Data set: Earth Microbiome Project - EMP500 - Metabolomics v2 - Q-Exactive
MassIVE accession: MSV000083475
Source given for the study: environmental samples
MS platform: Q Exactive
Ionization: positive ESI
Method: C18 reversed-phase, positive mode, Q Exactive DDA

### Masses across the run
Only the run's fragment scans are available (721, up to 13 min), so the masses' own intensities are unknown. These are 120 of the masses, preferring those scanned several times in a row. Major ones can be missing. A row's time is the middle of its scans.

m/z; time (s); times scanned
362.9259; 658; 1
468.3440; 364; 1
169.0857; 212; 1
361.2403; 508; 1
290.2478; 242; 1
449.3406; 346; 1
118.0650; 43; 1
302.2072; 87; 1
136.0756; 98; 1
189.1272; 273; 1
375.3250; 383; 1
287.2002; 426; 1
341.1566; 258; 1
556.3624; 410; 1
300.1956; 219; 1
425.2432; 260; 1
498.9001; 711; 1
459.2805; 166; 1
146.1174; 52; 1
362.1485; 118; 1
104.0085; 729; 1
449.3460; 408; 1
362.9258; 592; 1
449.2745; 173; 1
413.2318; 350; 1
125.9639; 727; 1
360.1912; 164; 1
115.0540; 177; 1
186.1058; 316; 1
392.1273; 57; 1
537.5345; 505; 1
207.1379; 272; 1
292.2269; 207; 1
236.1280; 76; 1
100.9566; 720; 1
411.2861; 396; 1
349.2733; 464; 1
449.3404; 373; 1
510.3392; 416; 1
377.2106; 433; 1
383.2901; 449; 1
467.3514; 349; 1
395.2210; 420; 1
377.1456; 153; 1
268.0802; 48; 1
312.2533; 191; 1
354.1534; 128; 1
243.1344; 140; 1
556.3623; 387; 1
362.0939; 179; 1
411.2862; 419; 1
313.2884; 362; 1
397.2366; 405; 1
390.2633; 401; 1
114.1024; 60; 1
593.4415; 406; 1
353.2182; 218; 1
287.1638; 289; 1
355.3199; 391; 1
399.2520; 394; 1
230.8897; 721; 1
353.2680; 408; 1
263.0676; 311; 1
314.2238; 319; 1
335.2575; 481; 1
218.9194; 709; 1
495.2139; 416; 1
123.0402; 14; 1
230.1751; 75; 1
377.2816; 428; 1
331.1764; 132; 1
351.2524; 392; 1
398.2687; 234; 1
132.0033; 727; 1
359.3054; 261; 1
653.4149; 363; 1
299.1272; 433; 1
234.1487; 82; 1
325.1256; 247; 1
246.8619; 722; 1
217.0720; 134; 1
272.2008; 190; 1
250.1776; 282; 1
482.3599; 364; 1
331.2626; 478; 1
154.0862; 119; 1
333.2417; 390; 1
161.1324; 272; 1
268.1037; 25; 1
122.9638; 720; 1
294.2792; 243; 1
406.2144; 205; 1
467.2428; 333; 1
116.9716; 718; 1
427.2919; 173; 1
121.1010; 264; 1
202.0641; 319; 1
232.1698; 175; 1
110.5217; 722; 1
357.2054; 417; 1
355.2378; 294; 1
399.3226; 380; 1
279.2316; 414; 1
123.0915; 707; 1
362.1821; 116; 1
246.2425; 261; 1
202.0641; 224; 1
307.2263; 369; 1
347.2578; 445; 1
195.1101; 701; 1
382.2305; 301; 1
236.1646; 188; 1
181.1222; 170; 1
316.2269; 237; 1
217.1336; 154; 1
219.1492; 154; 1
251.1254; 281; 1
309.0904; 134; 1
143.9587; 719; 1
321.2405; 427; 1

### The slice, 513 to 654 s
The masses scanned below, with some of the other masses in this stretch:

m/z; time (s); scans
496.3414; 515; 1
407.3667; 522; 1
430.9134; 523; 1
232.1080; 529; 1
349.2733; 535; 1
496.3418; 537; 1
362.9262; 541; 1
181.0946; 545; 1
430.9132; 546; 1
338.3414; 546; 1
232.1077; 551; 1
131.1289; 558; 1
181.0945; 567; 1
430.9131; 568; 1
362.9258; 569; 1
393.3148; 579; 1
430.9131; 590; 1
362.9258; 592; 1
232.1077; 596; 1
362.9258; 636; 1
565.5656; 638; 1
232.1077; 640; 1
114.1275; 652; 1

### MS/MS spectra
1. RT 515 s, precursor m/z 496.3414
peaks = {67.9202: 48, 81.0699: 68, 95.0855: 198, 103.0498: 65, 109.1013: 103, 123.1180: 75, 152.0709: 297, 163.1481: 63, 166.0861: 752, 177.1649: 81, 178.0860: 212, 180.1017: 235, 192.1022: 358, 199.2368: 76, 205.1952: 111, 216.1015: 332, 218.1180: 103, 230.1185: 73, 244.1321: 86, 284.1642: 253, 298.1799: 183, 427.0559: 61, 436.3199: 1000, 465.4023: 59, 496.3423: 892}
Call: Composition C31H46NO4+; not identified further. Estimated probability 0.99.
Peak formulas, by exact mass:
- 496.3423: C31H46NO4+ (precursor)
- 436.3199: C29H42NO2+ (C2H4O2 lost)
- 298.1799: C19H24NO2+
- 284.1642: C18H22NO2+
- 244.1321: C15H18NO2+
- 218.1180: C13H16NO2+
- 216.1015: C13H14NO2+
- 205.1952: C15H25+
- 192.1022: C11H14NO2+
- 180.1017: C10H14NO2+
- 178.0860: C10H12NO2+
- 166.0861: C9H12NO2+
- 163.1481: C12H19+
- 152.0709: C8H10NO2+
- 109.1013: C8H13+
- 95.0855: C7H11+
- 81.0699: C6H9+

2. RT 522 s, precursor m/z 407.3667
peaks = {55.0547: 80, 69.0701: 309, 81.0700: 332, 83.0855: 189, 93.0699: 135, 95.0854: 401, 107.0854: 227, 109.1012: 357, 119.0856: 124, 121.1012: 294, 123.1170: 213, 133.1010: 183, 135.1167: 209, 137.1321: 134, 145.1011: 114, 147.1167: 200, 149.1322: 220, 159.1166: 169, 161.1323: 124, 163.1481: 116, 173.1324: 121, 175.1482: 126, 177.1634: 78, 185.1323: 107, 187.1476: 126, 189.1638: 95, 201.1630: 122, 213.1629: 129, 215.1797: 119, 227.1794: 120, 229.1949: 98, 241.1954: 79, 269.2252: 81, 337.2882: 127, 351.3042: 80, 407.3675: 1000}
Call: Composition C30H47+; not identified further. Estimated probability 0.97.
Peak formulas, by exact mass:
- 407.3675: C30H47+ (precursor)
- 351.3042: C26H39+ (C4H8 lost)
- 337.2882: C25H37+ (C5H10 lost)
- 269.2252: C20H29+
- 241.1954: C18H25+
- 229.1949: C17H25+
- 227.1794: C17H23+
- 215.1797: C16H23+
- 213.1629: C16H21+
- 201.1630: C15H21+
- 189.1638: C14H21+
- 187.1476: C14H19+
- 185.1323: C14H17+
- 177.1634: C13H21+
- 175.1482: C13H19+
- 173.1324: C13H17+
- 163.1481: C12H19+
- 161.1323: C12H17+
- 159.1166: C12H15+
- 149.1322: C11H17+
- 147.1167: C11H15+
- 145.1011: C11H13+
- 137.1321: C10H17+
- 135.1167: C10H15+
- 133.1010: C10H13+
- 123.1170: C9H15+
- 121.1012: C9H13+
- 119.0856: C9H11+
- 109.1012: C8H13+
- 107.0854: C8H11+
- 95.0854: C7H11+
- 93.0699: C7H9+
- 83.0855: C6H11+
- 81.0700: C6H9+
- 69.0701: C5H9+
- 55.0547: C4H7+

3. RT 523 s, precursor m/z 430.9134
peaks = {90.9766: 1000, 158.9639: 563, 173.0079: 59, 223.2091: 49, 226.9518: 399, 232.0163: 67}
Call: Likely salt cluster ion. Estimated probability 0.84.

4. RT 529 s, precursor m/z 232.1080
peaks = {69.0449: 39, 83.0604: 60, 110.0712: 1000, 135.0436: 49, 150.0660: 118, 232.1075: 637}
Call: Composition C12H14N3O2+; not identified further. Estimated probability 0.99.
Peak formulas, by exact mass:
- 232.1075: C12H14N3O2+ (precursor)
- 150.0660: C7H8N3O+ (C5H6O lost)
- 135.0436: C8H7O2+ (C4H7N3 lost)
- 110.0712: C5H8N3+
- 83.0604: C4H7N2+

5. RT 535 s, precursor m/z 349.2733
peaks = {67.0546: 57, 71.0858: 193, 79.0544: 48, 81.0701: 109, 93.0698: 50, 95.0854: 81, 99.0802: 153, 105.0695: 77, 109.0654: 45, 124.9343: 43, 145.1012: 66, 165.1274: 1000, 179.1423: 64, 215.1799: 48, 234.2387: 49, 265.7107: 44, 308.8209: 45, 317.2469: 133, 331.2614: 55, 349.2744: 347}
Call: Tentative composition C22H37O3+. Estimated probability 0.59.
Peak formulas, by exact mass:
- 349.2744: C22H37O3+ (precursor)
- 331.2614: C22H35O2+ (H2O lost)
- 317.2469: C21H33O2+ (CH4O lost)
- 215.1799: C16H23+
- 179.1423: C12H19O+
- 165.1274: C11H17O+
- 145.1012: C11H13+
- 109.0654: C7H9O+
- 105.0695: C8H9+
- 99.0802: C6H11O+
- 95.0854: C7H11+
- 93.0698: C7H9+
- 81.0701: C6H9+
- 79.0544: C6H7+
- 71.0858: C5H11+
- 67.0546: C5H7+

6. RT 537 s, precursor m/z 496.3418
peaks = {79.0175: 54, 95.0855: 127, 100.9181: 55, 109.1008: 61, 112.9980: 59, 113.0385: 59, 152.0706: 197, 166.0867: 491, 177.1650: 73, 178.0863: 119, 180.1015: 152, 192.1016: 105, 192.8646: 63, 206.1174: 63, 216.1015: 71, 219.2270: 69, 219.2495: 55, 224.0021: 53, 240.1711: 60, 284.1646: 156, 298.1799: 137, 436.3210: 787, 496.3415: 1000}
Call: Composition C31H46NO4+; not identified further. Estimated probability 0.99.
Peak formulas, by exact mass:
- 496.3415: C31H46NO4+ (precursor)
- 436.3210: C29H42NO2+ (C2H4O2 lost)
- 298.1799: C19H24NO2+
- 284.1646: C18H22NO2+
- 216.1015: C13H14NO2+
- 206.1174: C12H16NO2+
- 192.1016: C11H14NO2+
- 180.1015: C10H14NO2+
- 178.0863: C10H12NO2+
- 166.0867: C9H12NO2+
- 152.0706: C8H10NO2+
- 113.0385: C9H5+
- 109.1008: C8H13+
- 95.0855: C7H11+
- 79.0175: C5H3O+

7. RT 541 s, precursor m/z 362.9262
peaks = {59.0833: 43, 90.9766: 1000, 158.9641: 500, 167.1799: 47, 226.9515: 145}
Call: Likely salt cluster ion. Estimated probability 0.94.

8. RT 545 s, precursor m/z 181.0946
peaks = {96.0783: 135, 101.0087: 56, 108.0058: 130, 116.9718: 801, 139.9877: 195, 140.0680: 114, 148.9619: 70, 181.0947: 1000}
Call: Tentative composition C7H14N2NaO2+.

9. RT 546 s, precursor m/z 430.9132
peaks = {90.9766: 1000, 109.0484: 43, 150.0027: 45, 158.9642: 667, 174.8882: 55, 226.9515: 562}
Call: Likely salt cluster ion. Estimated probability 0.84.

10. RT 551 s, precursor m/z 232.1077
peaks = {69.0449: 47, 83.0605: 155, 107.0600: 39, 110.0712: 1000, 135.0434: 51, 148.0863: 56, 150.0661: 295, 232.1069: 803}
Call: Composition C12H14N3O2+; not identified further. Estimated probability 0.99.
Peak formulas, by exact mass:
- 232.1069: C12H14N3O2+ (precursor)
- 150.0661: C7H8N3O+ (C5H6O lost)
- 148.0863: C8H10N3+ (C4H4O2 lost)
- 135.0434: C8H7O2+ (C4H7N3 lost)
- 110.0712: C5H8N3+
- 83.0605: C4H7N2+
- 69.0449: C3H5N2+

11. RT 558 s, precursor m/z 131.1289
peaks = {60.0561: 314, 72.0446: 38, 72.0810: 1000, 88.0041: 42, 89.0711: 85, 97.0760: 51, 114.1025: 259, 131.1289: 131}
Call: Agmatine, N=C(N)NCCCCN; C5H14N4, [M+H]+. No standard was run. Estimated probability 0.94.
Peak formulas, by exact mass:
- 131.1289: C5H15N4+ (precursor)
- 114.1025: C5H12N3+ (NH3 lost)
- 72.0810: C4H10N+ (piece *CCCCN)
Ranked candidates for C5H14N4 [M+H]+:
- Agmatine, N=C(N)NCCCCN (0.94)
- none of these (0.06)

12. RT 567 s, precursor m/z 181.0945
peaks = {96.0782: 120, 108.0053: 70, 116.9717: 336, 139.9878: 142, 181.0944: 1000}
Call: Tentative composition C7H14N2NaO2+.

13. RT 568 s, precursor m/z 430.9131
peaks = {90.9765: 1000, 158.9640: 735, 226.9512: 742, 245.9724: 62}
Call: Likely salt cluster ion. Estimated probability 0.84.

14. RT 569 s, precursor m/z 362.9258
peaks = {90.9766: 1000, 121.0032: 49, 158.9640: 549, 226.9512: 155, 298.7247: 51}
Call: Likely salt cluster ion. Estimated probability 0.80.

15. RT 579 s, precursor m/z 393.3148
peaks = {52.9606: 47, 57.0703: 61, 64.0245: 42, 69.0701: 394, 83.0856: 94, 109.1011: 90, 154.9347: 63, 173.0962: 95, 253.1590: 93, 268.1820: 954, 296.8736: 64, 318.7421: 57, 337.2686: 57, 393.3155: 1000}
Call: Composition C28H41O+; not identified further. Estimated probability 0.91. Likely class: Steroids and steroid derivatives.
Peak formulas, by exact mass:
- 393.3155: C28H41O+ (precursor)
- 268.1820: C19H24O+•
- 253.1590: C18H21O+
- 173.0962: C12H13O+
- 109.1011: C8H13+
- 83.0856: C6H11+
- 69.0701: C5H9+
- 57.0703: C4H9+

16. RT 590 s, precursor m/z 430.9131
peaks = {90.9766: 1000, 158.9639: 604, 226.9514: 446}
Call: Likely salt cluster ion. Estimated probability 0.84.

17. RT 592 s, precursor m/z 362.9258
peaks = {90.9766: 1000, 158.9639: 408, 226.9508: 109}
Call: Likely salt cluster ion. Estimated probability 0.94.

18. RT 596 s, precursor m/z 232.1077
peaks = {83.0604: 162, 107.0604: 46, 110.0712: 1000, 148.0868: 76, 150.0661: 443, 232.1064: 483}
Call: Composition C12H14N3O2+; not identified further. Estimated probability 0.99.
Peak formulas, by exact mass:
- 232.1064: C12H14N3O2+ (precursor)
- 150.0661: C7H8N3O+ (C5H6O lost)
- 148.0868: C8H10N3+ (C4H4O2 lost)
- 110.0712: C5H8N3+
- 107.0604: C6H7N2+
- 83.0604: C4H7N2+

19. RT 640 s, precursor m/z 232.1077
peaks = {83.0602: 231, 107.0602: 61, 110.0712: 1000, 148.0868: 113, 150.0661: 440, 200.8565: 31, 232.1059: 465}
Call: Composition C12H14N3O2+; not identified further. Estimated probability 0.99.
Peak formulas, by exact mass:
- 232.1059: C12H14N3O2+ (precursor)
- 150.0661: C7H8N3O+ (C5H6O lost)
- 148.0868: C8H10N3+ (C4H4O2 lost)
- 110.0712: C5H8N3+
- 107.0602: C6H7N2+
- 83.0602: C4H7N2+

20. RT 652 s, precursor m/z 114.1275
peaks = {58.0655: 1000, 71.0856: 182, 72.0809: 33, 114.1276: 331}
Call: Composition C7H16N+; not identified further. Estimated probability 0.98.
Peak formulas, by exact mass:
- 114.1276: C7H16N+ (precursor)
- 71.0856: C5H11+ (C2H5N lost)
- 58.0655: C3H8N+ (C4H8 lost)

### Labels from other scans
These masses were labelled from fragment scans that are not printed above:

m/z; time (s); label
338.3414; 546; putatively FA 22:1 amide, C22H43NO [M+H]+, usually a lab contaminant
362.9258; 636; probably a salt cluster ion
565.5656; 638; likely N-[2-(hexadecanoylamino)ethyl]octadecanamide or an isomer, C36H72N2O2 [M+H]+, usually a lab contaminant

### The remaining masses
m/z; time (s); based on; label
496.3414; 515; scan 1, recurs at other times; C31H46NO4+ (perhaps background, or a peak's tail)
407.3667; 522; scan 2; C30H47+
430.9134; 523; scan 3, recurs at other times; probably a salt cluster ion (perhaps background, or a peak's tail)
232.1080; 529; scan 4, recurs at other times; C12H14N3O2+ (perhaps background, or a peak's tail)
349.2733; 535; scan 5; tentatively C22H37O3+
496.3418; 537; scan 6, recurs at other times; C31H46NO4+ (perhaps background, or a peak's tail)
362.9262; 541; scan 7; probably a salt cluster ion
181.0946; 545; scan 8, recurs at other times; tentatively C7H14N2NaO2+ (perhaps background, or a peak's tail)
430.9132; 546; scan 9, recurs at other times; probably a salt cluster ion (perhaps background, or a peak's tail)
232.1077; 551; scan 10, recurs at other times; C12H14N3O2+ (perhaps background, or a peak's tail)
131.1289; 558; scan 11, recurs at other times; Agmatine, C5H14N4 [M+H]+ (perhaps background, or a peak's tail)
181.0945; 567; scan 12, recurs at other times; tentatively C7H14N2NaO2+ (perhaps background, or a peak's tail)
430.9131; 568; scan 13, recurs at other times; probably a salt cluster ion (perhaps background, or a peak's tail)
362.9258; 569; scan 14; probably a salt cluster ion
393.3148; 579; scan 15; C28H41O+
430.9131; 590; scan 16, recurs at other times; probably a salt cluster ion (perhaps background, or a peak's tail)
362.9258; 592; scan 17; probably a salt cluster ion
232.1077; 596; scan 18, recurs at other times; C12H14N3O2+ (perhaps background, or a peak's tail)
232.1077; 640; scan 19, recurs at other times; C12H14N3O2+ (perhaps background, or a peak's tail)
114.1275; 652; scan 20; C7H16N+